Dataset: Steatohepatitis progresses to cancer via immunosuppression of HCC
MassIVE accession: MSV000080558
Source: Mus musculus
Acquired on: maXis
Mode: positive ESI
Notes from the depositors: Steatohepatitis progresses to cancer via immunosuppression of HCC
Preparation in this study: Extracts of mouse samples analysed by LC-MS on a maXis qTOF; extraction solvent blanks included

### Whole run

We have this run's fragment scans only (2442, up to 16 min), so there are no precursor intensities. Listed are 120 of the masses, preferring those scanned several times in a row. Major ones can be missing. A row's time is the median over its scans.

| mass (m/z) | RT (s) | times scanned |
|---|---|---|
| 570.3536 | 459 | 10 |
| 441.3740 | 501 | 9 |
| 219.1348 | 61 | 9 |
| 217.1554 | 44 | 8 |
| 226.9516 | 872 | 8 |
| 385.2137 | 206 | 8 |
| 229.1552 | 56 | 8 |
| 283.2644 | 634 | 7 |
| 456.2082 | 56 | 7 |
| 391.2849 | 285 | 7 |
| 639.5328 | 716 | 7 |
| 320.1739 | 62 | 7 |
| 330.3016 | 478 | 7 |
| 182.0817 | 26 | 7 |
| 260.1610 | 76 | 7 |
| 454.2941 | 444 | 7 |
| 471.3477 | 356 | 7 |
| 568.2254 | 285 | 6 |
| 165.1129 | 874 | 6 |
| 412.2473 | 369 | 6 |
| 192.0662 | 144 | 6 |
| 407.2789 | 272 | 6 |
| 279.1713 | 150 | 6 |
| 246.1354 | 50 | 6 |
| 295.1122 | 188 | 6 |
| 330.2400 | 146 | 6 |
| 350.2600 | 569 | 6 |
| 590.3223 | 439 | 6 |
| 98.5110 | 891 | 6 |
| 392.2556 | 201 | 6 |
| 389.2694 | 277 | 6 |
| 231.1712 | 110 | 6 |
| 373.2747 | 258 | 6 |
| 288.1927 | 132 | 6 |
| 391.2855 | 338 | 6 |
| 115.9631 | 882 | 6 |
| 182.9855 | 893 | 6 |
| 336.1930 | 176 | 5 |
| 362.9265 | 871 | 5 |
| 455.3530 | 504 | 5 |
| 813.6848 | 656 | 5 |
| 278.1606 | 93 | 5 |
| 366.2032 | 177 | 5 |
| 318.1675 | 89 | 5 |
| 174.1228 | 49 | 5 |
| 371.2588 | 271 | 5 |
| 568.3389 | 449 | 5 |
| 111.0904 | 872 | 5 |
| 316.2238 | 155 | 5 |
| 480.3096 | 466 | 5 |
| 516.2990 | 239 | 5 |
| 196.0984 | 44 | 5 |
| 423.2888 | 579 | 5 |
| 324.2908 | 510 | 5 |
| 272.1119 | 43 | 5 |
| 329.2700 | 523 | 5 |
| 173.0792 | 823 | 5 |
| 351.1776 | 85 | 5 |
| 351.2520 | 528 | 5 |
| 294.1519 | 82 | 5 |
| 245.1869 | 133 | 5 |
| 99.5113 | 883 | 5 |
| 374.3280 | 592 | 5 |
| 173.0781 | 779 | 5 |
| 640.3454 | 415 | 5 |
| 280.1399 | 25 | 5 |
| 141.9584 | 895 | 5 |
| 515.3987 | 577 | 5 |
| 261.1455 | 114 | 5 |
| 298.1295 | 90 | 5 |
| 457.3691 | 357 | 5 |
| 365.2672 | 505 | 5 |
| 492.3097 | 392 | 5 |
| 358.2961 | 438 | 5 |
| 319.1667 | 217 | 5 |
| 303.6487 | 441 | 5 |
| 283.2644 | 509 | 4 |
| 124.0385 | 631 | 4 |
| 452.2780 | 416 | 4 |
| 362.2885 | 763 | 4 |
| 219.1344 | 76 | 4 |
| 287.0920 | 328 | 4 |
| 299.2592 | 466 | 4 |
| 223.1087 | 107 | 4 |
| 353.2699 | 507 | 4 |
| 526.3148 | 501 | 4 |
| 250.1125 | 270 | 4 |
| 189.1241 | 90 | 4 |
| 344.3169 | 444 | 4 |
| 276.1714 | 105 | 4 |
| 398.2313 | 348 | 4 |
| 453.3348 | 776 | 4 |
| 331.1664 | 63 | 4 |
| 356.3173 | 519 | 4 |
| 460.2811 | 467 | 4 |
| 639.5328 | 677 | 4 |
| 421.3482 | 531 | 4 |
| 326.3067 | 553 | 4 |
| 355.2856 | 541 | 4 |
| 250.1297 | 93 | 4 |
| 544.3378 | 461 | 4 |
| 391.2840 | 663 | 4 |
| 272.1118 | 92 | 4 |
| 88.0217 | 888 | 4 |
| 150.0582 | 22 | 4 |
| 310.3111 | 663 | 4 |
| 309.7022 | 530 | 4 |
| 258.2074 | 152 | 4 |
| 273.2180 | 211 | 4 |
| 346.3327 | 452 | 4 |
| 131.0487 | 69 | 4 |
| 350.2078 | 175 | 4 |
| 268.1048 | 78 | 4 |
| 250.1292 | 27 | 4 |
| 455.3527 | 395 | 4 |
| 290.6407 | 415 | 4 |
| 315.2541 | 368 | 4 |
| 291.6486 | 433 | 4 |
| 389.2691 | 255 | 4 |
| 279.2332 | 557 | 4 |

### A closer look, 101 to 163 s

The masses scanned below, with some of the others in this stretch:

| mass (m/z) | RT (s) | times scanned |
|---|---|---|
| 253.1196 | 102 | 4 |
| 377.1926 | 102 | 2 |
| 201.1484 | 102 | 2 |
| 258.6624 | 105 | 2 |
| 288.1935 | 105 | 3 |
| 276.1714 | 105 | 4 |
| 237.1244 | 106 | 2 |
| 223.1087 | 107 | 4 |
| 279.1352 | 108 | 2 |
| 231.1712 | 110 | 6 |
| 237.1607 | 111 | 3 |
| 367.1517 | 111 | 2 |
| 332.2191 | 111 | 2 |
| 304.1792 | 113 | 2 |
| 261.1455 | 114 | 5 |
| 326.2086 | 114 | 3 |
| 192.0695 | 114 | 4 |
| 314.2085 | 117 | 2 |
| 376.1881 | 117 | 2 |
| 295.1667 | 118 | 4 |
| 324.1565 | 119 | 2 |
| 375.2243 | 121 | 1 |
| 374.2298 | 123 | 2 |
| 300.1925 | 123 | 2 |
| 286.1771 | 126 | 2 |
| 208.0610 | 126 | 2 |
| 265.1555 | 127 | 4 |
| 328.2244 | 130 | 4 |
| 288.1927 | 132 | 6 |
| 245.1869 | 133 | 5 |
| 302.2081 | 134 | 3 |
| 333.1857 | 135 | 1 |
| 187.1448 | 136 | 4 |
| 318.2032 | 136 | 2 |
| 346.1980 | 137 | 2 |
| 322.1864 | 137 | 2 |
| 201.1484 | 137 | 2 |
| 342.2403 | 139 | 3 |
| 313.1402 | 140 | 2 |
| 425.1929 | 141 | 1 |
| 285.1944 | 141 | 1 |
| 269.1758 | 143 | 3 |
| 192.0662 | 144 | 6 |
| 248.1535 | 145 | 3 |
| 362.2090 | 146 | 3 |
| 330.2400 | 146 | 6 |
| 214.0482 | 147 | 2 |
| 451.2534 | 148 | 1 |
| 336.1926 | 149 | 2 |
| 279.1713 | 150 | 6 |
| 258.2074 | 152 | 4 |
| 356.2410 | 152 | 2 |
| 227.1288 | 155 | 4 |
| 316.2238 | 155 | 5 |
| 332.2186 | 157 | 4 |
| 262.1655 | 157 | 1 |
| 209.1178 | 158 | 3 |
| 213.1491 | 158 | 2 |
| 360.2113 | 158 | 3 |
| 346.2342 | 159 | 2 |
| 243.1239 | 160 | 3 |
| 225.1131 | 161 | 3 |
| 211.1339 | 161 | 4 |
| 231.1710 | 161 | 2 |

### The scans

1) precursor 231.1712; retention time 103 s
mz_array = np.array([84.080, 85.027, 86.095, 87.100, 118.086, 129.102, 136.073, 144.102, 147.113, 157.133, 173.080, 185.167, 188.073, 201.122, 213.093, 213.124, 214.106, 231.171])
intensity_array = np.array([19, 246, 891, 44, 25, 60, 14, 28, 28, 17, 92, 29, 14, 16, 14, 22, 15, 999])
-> The ion is C11H23N2O3+. This scan alone may not settle the call. Much of the strong signal is not assigned to this ion.

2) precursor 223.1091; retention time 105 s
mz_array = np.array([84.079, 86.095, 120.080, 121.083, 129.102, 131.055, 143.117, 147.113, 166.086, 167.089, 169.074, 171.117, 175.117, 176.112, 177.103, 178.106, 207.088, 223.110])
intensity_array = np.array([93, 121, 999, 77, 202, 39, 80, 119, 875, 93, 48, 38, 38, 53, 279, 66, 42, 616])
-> Losses from the precursor: CH2O2 to 177.103. Candidate ion formulas, none certain: C11H15N2O3+ 0.70. If right, neutral C11H14N2O3, [M+H]+. Under C11H15N2O3+: peaks explained: 177.103 C10H13N2O+, 166.086 C9H12NO2+, 120.080 C8H10N+. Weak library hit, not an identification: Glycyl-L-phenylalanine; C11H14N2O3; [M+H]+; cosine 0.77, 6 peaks.

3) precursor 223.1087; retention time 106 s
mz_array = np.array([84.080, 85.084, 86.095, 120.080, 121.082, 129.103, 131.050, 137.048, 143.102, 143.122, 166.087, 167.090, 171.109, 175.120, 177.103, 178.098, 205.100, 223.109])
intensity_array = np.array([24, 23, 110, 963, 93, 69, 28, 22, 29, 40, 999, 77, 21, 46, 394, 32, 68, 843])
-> C11H14N2O3, seen as [M+H]+. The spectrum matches Glycyl-L-phenylalanine, NCC(=O)NC(Cc1ccccc1)C(=O)O (MSI level 2). Compound class: Carboxylic acids and derivatives.
Fragment ions:
  223.109 = C11H15N2O3+ (precursor)
  166.087 = C9H12NO2+ (piece *NC(Cc1ccccc1)C(=O)O)
  120.080 = C8H10N+ phenylalanine immonium

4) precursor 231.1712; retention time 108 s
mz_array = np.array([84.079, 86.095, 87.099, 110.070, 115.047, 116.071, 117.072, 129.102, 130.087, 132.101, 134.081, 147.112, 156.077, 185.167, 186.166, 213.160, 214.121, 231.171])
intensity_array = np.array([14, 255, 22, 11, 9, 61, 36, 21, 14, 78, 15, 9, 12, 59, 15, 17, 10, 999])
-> The ion is C11H23N2O3+. This scan alone may not settle the call.

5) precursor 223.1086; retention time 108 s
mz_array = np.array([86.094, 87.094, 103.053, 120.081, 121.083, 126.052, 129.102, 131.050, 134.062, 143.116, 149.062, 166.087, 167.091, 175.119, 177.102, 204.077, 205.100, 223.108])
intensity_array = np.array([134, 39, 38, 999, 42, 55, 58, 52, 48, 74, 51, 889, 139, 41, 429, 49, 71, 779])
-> [M+H]+ of C11H14N2O3; a weak lead is Glycyl-phenylalanine, NCC(=O)NC(Cc1ccccc1)C(=O)O or something close to it. Estimated probability 0.54. Class: Carboxylic acids and derivatives. This scan alone may not settle the call.
Fragment ions:
  223.108 = C11H15N2O3+ (precursor)
  177.102 = C10H13N2O+ (loss of CH2O2)
  166.087 = C9H12NO2+ (loss of C2H3NO)
  131.050 = C9H7O+ (loss of C2H8N2O2)
  120.081 = C8H10N+

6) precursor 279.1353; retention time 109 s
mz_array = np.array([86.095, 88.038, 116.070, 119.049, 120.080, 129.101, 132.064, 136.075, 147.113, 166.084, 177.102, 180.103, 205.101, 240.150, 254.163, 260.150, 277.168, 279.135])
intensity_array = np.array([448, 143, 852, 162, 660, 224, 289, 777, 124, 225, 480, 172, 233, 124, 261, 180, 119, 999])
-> C14H19N2O4+; most likely C14H18N2O4 as [M+H]+. No structure assigned. Estimated probability 0.82. Class: Carboxylic acids and derivatives.
Fragment ions:
  279.135 = C14H19N2O4+ (precursor)
  177.102 = C10H13N2O+
  147.113 = C6H15N2O2+
  136.075 = C8H10NO+
  120.080 = C8H10N+
  119.049 = C8H7O+
  116.070 = C5H10NO2+
Ranked candidates for C14H18N2O4 [M+H]+:
  tyrosyl-proline, NC(Cc1ccc(O)cc1)C(=O)N1CCCC1C(=O)O (15%)
  other (85%)

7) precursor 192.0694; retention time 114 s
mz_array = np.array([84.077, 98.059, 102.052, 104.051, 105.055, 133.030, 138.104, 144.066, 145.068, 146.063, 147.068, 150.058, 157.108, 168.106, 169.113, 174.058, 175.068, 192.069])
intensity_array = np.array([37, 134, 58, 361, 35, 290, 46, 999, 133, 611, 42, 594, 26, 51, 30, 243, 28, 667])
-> [M+H]+, C7H13NO3S, O=C(O)C(CCSC)NC(C)=O, N-acetyl-dl-methionine [level 2]. Class: Organic acids and derivatives > Carboxylic acids and derivatives.
Fragment ions:
  192.069 = C7H14NO3S+ (precursor)
  174.058 = C7H12NO2S+ (loss of H2O)
  150.058 = C5H12NO2S+ (loss of C2H2O)
  146.063 = C6H12NOS+ (loss of CH2O2)
  144.066 = C6H10NO3+ (loss of CH4S)
  98.059 = C5H8NO+ (loss of C2H6O2S)

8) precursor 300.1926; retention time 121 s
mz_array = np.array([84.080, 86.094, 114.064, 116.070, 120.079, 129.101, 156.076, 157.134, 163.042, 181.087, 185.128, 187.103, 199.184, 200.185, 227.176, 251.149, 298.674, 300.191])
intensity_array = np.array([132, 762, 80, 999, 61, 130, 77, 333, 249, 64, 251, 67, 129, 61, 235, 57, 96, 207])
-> C14H26N3O4+; most likely C14H25N3O4 as [M+H]+. No structure assigned. Estimated probability 0.92. Class: Carboxylic acids and derivatives.
Fragment ions:
  300.191 = C14H26N3O4+ (precursor)
  227.176 = C12H23N2O2+ (loss of C2H3NO2)
  185.128 = C9H17N2O2+
  157.134 = C8H17N2O+
  156.076 = C6H10N3O2+
  129.101 = C6H13N2O+
  116.070 = C5H10NO2+
  84.080 = C5H10N+
Ranked candidates for C14H25N3O4 [M+H]+:
  Leu-Ala-Pro, CC(C)CC(N)C(=O)NC(C)C(=O)N1CCCC1C(=O)O (15%)
  Ile-Ala-Pro, CCC(C)C(N)C(=O)NC(C)C(=O)N1CCCC1C(=O)O (14%)
  Ala-Leu-Pro, CC(C)CC(NC(=O)C(C)N)C(=O)N1CCCC1C(=O)O (11%)
  Ala-Ile-Pro, CCC(C)C(NC(=O)C(C)N)C(=O)N1CCCC1C(=O)O (10%)
  other (50%)

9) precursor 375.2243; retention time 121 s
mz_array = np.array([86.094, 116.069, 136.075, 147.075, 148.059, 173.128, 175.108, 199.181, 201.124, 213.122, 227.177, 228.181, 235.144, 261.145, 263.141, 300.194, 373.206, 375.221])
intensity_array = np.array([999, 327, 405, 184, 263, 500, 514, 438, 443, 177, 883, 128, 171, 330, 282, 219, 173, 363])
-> Tentative composition C16H31N4O6+. This ion alone may not settle the call. Estimated probability 0.68.
Fragment ions:
  375.221 = C16H31N4O6+ (precursor)
  261.145 = C11H21N2O5+
  235.144 = C13H19N2O2+
  213.122 = C10H17N2O3+
  201.124 = C9H17N2O3+
  199.181 = C11H23N2O+
  175.108 = C7H15N2O3+
  173.128 = C8H17N2O2+
  148.059 = C5H10NO4+
  136.075 = C8H10NO+

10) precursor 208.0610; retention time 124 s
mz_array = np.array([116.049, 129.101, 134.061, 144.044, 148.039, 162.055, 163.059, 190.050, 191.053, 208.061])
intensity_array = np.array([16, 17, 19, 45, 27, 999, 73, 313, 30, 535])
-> C10H10NO4+; most likely C10H9NO4 as [M+H]+. No structure assigned. Estimated probability 0.98.
Fragment ions:
  208.061 = C10H10NO4+ (precursor)
  190.050 = C10H8NO3+ (loss of H2O)
  162.055 = C9H8NO2+ (loss of CH2O2)
  144.044 = C9H6NO+ (loss of CH2O2 + H2O)
Ranked candidates for C10H9NO4 [M+H]+:
  2-(6-hydroxy-2-oxo-1,3-dihydroindol-3-yl)acetic acid, O=C(O)CC1C(=O)Nc2cc(O)ccc21 (8%)
  2-(7-hydroxy-2-oxo-1,3-dihydroindol-3-yl)acetic acid, O=C(O)CC1C(=O)Nc2c(O)cccc21 (7%)
  2-(5-hydroxy-2-oxo-1,3-dihydroindol-3-yl)acetic acid, O=C(O)CC1C(=O)Nc2ccc(O)cc21 (in silico) (5%)
  other (80%)

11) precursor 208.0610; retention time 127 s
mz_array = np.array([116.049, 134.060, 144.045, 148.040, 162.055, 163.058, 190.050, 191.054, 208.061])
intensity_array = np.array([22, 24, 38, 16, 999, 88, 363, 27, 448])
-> C10H10NO4+; most likely C10H9NO4 as [M+H]+. No structure assigned. Estimated probability 0.98.
Fragment ions:
  208.061 = C10H10NO4+ (precursor)
  190.050 = C10H8NO3+ (loss of H2O)
  162.055 = C9H8NO2+ (loss of CH2O2)
Ranked candidates for C10H9NO4 [M+H]+:
  2-(6-hydroxy-2-oxo-1,3-dihydroindol-3-yl)acetic acid, O=C(O)CC1C(=O)Nc2cc(O)ccc21 (8%)
  2-(7-hydroxy-2-oxo-1,3-dihydroindol-3-yl)acetic acid, O=C(O)CC1C(=O)Nc2c(O)cccc21 (7%)
  2-(5-hydroxy-2-oxo-1,3-dihydroindol-3-yl)acetic acid, O=C(O)CC1C(=O)Nc2ccc(O)cc21 (in silico) (5%)
  other (80%)

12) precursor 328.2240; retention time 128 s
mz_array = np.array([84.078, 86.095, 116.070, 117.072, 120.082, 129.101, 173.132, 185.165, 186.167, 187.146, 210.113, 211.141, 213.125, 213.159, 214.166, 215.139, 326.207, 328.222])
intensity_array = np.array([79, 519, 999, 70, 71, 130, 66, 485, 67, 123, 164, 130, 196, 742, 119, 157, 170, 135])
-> C16H30N3O4+; most likely C16H29N3O4 as [M+H]+. No structure assigned. Estimated probability 0.95.
Fragment ions:
  328.222 = C16H30N3O4+ (precursor)
  215.139 = C10H19N2O3+
  213.159 = C11H21N2O2+
  213.125 = C13H15N3+•
  210.113 = C11H16NO3+
  185.165 = C10H21N2O+
  173.132 = C13H17+
  116.070 = C5H10NO2+
Ranked candidates for C16H29N3O4 [M+H]+:
  Val-Leu-Pro, CC(C)CC(NC(=O)C(N)C(C)C)C(=O)N1CCCC1C(=O)O (4%)
  Leu-Val-Pro, CC(C)CC(N)C(=O)NC(C(=O)N1CCCC1C(=O)O)C(C)C (4%)
  Val-Ile-Pro, CCC(C)C(NC(=O)C(N)C(C)C)C(=O)N1CCCC1C(=O)O (3%)
  Ile-Val-Pro, CCC(C)C(N)C(=O)NC(C(=O)N1CCCC1C(=O)O)C(C)C (3%)
  other (86%)

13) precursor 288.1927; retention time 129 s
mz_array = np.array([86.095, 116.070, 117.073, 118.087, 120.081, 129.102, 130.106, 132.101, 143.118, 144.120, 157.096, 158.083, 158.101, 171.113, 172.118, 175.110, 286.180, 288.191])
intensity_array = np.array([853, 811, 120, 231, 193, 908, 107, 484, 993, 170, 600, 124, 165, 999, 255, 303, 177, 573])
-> C13H26N3O4+; most likely C13H25N3O4 as [M+H]+. No structure assigned. Estimated probability 0.96.
Fragment ions:
  288.191 = C13H26N3O4+ (precursor)
  175.110 = C10H13N3+•
  171.113 = C8H15N2O2+
  157.096 = C7H13N2O2+
  143.118 = C7H15N2O+
  132.101 = C6H14NO2+
  129.102 = C6H13N2O+
  120.081 = C8H10N+
  118.087 = C5H12NO2+
  116.070 = C5H10NO2+
Ranked candidates for C13H25N3O4 [M+H]+:
  Gly-Val-Leu, CC(C)CC(NC(=O)C(NC(=O)CN)C(C)C)C(=O)O (16%)
  Gly-Leu-Val, CC(C)CC(NC(=O)CN)C(=O)NC(C(=O)O)C(C)C (11%)
  Gly-Val-Ile, CCC(C)C(NC(=O)C(NC(=O)CN)C(C)C)C(=O)O (9%)
  Gly-Ile-Val, CCC(C)C(NC(=O)CN)C(=O)NC(C(=O)O)C(C)C (7%)
  other (57%)

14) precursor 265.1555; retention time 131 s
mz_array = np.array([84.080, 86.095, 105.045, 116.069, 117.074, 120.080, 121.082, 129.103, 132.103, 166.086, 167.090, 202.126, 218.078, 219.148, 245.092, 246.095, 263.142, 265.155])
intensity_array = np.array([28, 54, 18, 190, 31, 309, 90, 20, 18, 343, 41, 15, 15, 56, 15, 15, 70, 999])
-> C14H21N2O3+; most likely C14H20N2O3 as [M+H]+. No structure assigned. Estimated probability 0.96. Class: Carboxylic acids and derivatives.
Fragment ions:
  265.155 = C14H21N2O3+ (precursor)
  219.148 = C13H19N2O+ (loss of CH2O2)
  166.086 = C9H12NO2+ (loss of C5H9NO)
  129.103 = C6H13N2O+
  120.080 = C8H10N+
  105.045 = C6H5N2+
  86.095 = C5H12N+
  84.080 = C5H10N+

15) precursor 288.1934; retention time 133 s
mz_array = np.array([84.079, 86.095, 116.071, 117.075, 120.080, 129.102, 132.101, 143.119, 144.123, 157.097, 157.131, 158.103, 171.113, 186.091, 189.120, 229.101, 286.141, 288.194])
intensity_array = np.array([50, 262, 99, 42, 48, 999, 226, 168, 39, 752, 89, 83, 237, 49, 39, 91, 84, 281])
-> C13H26N3O4+; most likely C13H25N3O4 as [M+H]+. No structure assigned. Estimated probability 0.96.
Fragment ions:
  288.194 = C13H26N3O4+ (precursor)
  171.113 = C8H15N2O2+
  157.097 = C7H13N2O2+
  143.119 = C7H15N2O+
  132.101 = C6H14NO2+
  129.102 = C6H13N2O+
  120.080 = C8H10N+
  116.071 = C5H10NO2+
  86.095 = C5H12N+
Ranked candidates for C13H25N3O4 [M+H]+:
  Gly-Val-Leu, CC(C)CC(NC(=O)C(NC(=O)CN)C(C)C)C(=O)O (16%)
  Gly-Leu-Val, CC(C)CC(NC(=O)CN)C(=O)NC(C(=O)O)C(C)C (11%)
  Gly-Val-Ile, CCC(C)C(NC(=O)C(NC(=O)CN)C(C)C)C(=O)O (9%)
  Gly-Ile-Val, CCC(C)C(NC(=O)CN)C(=O)NC(C(=O)O)C(C)C (7%)
  other (57%)

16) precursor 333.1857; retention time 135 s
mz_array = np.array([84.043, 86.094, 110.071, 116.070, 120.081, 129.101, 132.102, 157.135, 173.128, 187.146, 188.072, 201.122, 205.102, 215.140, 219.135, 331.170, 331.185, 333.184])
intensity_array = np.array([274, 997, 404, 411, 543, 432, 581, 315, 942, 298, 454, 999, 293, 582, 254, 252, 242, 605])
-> Fragments with one fitting formula: 120.081 C8H10N+, 116.070 C5H10NO2+, 110.071 C5H8N3+. Commonly read as 120.081 (phenylalanine immonium), 110.071 (histidine immonium), though other structures fit. Formula: undetermined. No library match.

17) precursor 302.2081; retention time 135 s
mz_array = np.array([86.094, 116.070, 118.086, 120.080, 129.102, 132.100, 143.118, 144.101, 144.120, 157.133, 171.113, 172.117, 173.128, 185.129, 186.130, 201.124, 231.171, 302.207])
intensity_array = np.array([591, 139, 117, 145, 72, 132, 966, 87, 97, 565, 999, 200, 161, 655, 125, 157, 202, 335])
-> C14H28N3O4+; most likely C14H27N3O4 as [M+H]+. No structure assigned. Estimated probability 0.95.
Fragment ions:
  302.207 = C14H28N3O4+ (precursor)
  231.171 = C11H23N2O3+ (loss of C3H5NO)
  201.124 = C9H17N2O3+
  185.129 = C9H17N2O2+
  173.128 = C8H17N2O2+
  171.113 = C8H15N2O2+
  157.133 = C8H17N2O+
  143.118 = C7H15N2O+
  129.102 = C6H13N2O+
  118.086 = C5H12NO2+
  116.070 = C5H10NO2+
Ranked candidates for C14H27N3O4 [M+H]+:
  Ala-Leu-Val, CC(C)CC(NC(=O)C(C)N)C(=O)NC(C(=O)O)C(C)C (17%)
  Ala-Ile-Val, CCC(C)C(NC(=O)C(C)N)C(=O)NC(C(=O)O)C(C)C (9%)
  Ala-Val-Leu, CC(C)CC(NC(=O)C(NC(=O)C(C)N)C(C)C)C(=O)O (3%)
  other (71%)

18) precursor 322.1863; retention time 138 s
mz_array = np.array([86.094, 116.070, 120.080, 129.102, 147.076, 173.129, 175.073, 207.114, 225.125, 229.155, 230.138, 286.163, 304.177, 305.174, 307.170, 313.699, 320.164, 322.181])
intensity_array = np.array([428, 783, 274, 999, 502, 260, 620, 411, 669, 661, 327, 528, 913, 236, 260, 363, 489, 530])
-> Losses from the precursor: 2 H2O to 286.163. Fragments with one fitting formula: 147.076 C5H11N2O3+, 129.102 C6H13N2O+, 116.070 C5H10NO2+. Formula: undetermined. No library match.

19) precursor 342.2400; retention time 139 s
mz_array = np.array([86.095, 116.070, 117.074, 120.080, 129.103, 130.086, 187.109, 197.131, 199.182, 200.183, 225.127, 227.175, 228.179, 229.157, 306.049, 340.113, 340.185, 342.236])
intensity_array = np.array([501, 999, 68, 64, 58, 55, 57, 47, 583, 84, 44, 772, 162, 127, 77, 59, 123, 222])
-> C17H32N3O4+; most likely C17H31N3O4 as [M+H]+. No structure assigned. Estimated probability 0.96.
Fragment ions:
  342.236 = C17H32N3O4+ (precursor)
  227.175 = C12H23N2O2+
  197.131 = C15H17+
  130.086 = C6H12NO2+
  129.103 = C6H13N2O+
  120.080 = C8H10N+
  116.070 = C5H10NO2+

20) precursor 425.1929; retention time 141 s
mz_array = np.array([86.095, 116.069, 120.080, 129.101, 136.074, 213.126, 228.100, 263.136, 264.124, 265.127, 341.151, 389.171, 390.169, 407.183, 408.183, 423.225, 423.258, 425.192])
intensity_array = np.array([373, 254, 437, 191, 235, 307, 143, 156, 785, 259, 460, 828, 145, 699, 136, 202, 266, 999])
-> C20H29N2O8+; most likely C20H28N2O8 as [M+H]+. No structure assigned. Estimated probability 0.90. Class: Carboxylic acids and derivatives.
Fragment ions:
  425.192 = C20H29N2O8+ (precursor)
  407.183 = C20H27N2O7+ (loss of H2O)
  389.171 = C20H25N2O6+ (loss of 2 H2O)
  264.124 = C14H18NO4+
  228.100 = C11H16O5+•
  213.126 = C15H17O+
  120.080 = C8H10N+
Ranked candidates for C20H28N2O8 [M+H]+:
  O=C(CNC(Cc1ccccc1)C(=O)N1CCCC1C(=O)O)C(O)C(O)C(O)CO (in silico) (11%)
  O=C(O)C1CCCN1C(=O)C(Cc1ccccc1)NCC1(O)OC(CO)C(O)C1O (in silico) (4%)
  other (85%)

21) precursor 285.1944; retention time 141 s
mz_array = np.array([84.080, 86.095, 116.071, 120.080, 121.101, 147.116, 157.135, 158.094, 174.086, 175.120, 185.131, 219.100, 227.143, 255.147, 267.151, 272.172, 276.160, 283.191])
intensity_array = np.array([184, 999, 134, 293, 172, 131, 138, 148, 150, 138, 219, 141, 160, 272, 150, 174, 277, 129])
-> Fragments with one fitting formula: 121.101 C9H13+, 84.080 C5H10N+. Commonly read as 84.080 (lysine or pipecolate immonium), though other structures fit. Formula: undetermined. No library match.

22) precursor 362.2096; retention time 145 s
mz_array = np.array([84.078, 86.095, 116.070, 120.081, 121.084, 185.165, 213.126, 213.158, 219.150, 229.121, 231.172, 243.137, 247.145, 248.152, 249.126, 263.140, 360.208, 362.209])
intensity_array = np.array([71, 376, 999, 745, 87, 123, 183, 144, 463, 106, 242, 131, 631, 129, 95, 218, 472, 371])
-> C19H28N3O4+; most likely C19H27N3O4 as [M+H]+. No structure assigned. Estimated probability 0.93. Class: Carboxylic acids and derivatives.
Fragment ions:
  362.209 = C19H28N3O4+ (precursor)
  263.140 = C14H19N2O3+ (loss of C5H9NO)
  249.126 = C18H17O+
  248.152 = C14H20N2O2+•
  247.145 = C14H19N2O2+
  243.137 = C16H19O2+
  231.172 = C14H21N3+•
  219.150 = C13H19N2O+
  213.158 = C11H21N2O2+
  213.126 = C13H15N3+•
  185.165 = C10H21N2O+
  120.081 = C8H10N+
  116.070 = C5H10NO2+
  86.095 = C5H12N+
Ranked candidates for C19H27N3O4 [M+H]+:
  Phe-Val-Pro, CC(C)C(NC(=O)C(N)Cc1ccccc1)C(=O)N1CCCC1C(=O)O (11%)
  Val-Phe-Pro, CC(C)C(N)C(=O)NC(Cc1ccccc1)C(=O)N1CCCC1C(=O)O (5%)
  other (84%)

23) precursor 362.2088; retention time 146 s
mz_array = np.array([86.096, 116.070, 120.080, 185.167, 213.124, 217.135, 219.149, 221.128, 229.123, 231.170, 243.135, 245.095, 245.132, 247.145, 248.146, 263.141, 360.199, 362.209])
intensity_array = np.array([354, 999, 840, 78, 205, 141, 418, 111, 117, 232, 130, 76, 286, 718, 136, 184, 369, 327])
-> C19H28N3O4+; most likely C19H27N3O4 as [M+H]+. No structure assigned. Estimated probability 0.95. Class: Carboxylic acids and derivatives.
Fragment ions:
  362.209 = C19H28N3O4+ (precursor)
  263.141 = C17H17N3+•
  247.145 = C14H19N2O2+
  243.135 = C11H19N2O4+
  231.170 = C11H23N2O3+
  229.123 = C15H17O2+
  221.128 = C12H17N2O2+
  219.149 = C13H19N2O+
  213.124 = C10H17N2O3+
  120.080 = C8H10N+
  116.070 = C5H10NO2+
  86.096 = C5H12N+
Ranked candidates for C19H27N3O4 [M+H]+:
  Phe-Val-Pro, CC(C)C(NC(=O)C(N)Cc1ccccc1)C(=O)N1CCCC1C(=O)O (11%)
  Val-Phe-Pro, CC(C)C(N)C(=O)NC(Cc1ccccc1)C(=O)N1CCCC1C(=O)O (5%)
  other (84%)

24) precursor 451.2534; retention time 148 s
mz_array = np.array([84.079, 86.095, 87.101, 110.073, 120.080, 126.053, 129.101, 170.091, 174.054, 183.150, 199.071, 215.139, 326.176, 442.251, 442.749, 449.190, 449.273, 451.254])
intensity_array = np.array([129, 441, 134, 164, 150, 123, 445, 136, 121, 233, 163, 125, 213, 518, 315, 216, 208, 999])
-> Tentative composition C20H36N4NaO6+. This ion alone may not settle the call.

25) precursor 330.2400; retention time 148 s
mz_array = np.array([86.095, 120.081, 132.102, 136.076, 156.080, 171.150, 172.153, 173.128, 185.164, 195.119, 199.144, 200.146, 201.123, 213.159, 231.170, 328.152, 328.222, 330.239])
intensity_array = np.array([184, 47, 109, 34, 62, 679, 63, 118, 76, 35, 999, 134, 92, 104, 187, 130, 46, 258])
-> C16H32N3O4+; most likely C16H31N3O4 as [M+H]+. No structure assigned. Estimated probability 0.97.
Fragment ions:
  330.239 = C16H32N3O4+ (precursor)
  231.170 = C11H23N2O3+ (loss of C5H9NO)
  213.159 = C11H21N2O2+
  201.123 = C9H17N2O3+
  199.144 = C10H19N2O2+
  185.164 = C10H21N2O+
  173.128 = C8H17N2O2+
  156.080 = C11H10N+
  132.102 = C6H14NO2+
  120.081 = C8H10N+
Ranked candidates for C16H31N3O4 [M+H]+:
  Val-Val-Ile, CCC(C)C(NC(=O)C(NC(=O)C(N)C(C)C)C(C)C)C(=O)O (16%)
  Val-Val-Leu, CC(C)CC(NC(=O)C(NC(=O)C(N)C(C)C)C(C)C)C(=O)O (12%)
  other (72%)

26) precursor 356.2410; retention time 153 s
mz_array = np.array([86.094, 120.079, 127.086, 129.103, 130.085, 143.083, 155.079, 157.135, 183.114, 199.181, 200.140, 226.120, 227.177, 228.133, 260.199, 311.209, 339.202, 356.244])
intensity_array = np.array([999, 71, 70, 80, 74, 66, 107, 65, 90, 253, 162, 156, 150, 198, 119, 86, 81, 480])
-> Fragments with one fitting formula: 129.103 C6H13N2O+. Formula: undetermined. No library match.

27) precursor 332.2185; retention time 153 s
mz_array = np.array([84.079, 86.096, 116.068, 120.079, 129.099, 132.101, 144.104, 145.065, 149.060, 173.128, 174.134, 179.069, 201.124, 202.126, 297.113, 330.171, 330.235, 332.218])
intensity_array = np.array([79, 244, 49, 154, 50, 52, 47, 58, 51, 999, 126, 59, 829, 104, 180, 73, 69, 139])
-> C15H30N3O5+; most likely C15H29N3O5 as [M+H]+. No structure assigned. Estimated probability 0.96. Class: Carboxylic acids and derivatives.
Fragment ions:
  332.218 = C15H30N3O5+ (precursor)
  201.124 = C9H17N2O3+
  173.128 = C8H17N2O2+
  149.060 = C9H9O2+
  145.065 = C10H9O+
  132.101 = C6H14NO2+
  86.096 = C5H12N+
Ranked candidates for C15H29N3O5 [M+H]+:
  Ser-Leu-Leu, CC(C)CC(NC(=O)C(CC(C)C)NC(=O)C(N)CO)C(=O)O (23%)
  Ser-Leu-Ile, CCC(C)C(NC(=O)C(CC(C)C)NC(=O)C(N)CO)C(=O)O (9%)
  Ser-Ile-Leu, CCC(C)C(NC(=O)C(N)CO)C(=O)NC(CC(C)C)C(=O)O (7%)
  Ser-Ile-Ile, CCC(C)C(NC(=O)C(NC(=O)C(N)CO)C(C)CC)C(=O)O (5%)
  other (56%)

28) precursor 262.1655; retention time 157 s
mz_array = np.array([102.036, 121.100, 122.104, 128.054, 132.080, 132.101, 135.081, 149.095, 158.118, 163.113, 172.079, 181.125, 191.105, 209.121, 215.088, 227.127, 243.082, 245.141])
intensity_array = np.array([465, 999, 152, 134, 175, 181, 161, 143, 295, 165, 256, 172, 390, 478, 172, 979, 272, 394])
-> The ion is C12H24NO5+.

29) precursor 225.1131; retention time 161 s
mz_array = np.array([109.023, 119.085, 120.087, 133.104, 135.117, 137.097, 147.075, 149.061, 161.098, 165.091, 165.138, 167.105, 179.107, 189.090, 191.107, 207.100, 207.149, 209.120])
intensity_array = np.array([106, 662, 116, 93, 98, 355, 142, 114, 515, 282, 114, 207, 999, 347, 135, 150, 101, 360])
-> The ion is C12H17O4+. Estimated probability 0.99.
Fragment ions:
  207.100 = C12H15O3+ (loss of H2O)
  189.090 = C12H13O2+ (loss of 2 H2O)
  179.107 = C11H15O2+ (loss of CH2O2)
  165.091 = C10H13O2+ (loss of C2H4O2)
  137.097 = C9H13O+ (loss of C3H4O3)
  135.117 = C10H15+ (loss of C2H2O4)
  119.085 = C9H11+

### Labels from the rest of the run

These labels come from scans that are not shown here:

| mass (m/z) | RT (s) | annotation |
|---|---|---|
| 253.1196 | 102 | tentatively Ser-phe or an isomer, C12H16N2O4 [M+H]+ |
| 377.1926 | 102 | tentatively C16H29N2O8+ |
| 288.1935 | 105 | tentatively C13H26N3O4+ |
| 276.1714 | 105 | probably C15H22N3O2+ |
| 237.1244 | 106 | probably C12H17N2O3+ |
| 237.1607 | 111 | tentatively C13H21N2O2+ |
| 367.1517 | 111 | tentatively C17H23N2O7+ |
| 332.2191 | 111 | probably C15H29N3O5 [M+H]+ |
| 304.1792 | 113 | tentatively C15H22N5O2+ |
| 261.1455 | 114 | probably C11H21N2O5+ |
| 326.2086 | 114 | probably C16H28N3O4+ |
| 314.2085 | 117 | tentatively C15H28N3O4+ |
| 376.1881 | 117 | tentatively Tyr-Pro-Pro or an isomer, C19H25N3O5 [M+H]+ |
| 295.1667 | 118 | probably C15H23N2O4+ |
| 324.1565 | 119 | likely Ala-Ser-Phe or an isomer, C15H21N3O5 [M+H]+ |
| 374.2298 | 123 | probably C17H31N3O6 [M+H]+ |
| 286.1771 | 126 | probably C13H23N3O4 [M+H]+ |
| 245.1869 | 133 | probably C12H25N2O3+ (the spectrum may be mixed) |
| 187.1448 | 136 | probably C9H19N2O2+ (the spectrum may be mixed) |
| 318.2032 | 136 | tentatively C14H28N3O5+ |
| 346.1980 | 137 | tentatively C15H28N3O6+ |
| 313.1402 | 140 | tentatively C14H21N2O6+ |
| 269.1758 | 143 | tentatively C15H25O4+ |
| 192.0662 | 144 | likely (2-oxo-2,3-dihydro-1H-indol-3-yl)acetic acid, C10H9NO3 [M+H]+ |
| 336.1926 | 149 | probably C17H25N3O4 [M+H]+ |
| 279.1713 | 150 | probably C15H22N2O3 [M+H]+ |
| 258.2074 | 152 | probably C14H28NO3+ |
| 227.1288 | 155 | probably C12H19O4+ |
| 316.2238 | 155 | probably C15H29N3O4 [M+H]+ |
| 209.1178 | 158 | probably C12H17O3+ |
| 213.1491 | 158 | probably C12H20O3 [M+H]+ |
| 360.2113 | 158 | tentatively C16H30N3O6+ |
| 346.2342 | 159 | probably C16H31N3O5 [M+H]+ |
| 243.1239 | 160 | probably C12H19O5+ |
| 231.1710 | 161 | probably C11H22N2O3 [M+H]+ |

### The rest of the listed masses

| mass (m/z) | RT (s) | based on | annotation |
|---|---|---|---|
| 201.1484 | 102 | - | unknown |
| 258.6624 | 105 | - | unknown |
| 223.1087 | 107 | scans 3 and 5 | putatively Glycyl-L-phenylalanine, C11H14N2O3 [M+H]+ |
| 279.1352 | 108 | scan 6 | probably C14H18N2O4 [M+H]+ |
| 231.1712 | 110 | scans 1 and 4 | probably C11H23N2O3+ (the spectrum may be mixed) |
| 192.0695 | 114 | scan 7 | putatively N-acetyl-dl-methionine, C7H13NO3S [M+H]+ |
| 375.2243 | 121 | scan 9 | tentatively C16H31N4O6+ |
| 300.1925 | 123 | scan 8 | probably C14H25N3O4 [M+H]+ |
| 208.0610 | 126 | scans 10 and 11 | probably C10H9NO4 [M+H]+ |
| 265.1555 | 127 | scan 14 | probably C14H20N2O3 [M+H]+ |
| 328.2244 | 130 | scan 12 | probably C16H29N3O4 [M+H]+ |
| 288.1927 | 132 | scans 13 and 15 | probably C13H25N3O4 [M+H]+ |
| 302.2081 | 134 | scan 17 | probably C14H27N3O4 [M+H]+ |
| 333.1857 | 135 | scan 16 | unknown |
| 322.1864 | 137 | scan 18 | unknown |
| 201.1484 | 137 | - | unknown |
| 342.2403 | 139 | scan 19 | probably C17H31N3O4 [M+H]+ |
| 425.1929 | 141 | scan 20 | probably C20H28N2O8 [M+H]+ |
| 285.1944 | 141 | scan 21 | unknown |
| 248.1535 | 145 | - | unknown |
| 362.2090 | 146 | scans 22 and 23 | probably C19H27N3O4 [M+H]+ |
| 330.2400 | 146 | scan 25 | probably C16H31N3O4 [M+H]+ |
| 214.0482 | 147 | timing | probably [M+Na]+ of the molecule that gives 192.0662 (likely (2-oxo-2,3-dihydro-1H-indol-3-yl)acetic acid) |
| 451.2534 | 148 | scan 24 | tentatively C20H36N4NaO6+ |
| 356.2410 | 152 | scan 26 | unknown |
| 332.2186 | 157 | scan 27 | probably C15H29N3O5 [M+H]+ |
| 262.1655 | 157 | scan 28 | probably C12H24NO5+ |
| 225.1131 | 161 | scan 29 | C12H17O4+ |
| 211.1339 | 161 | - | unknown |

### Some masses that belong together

- At 144 s, 2 masses probably come from one molecule, likely (2-oxo-2,3-dihydro-1H-indol-3-yl)acetic acid (C10H9NO3): 192.0662 [M+H]+ and 214.0482 [M+Na]+.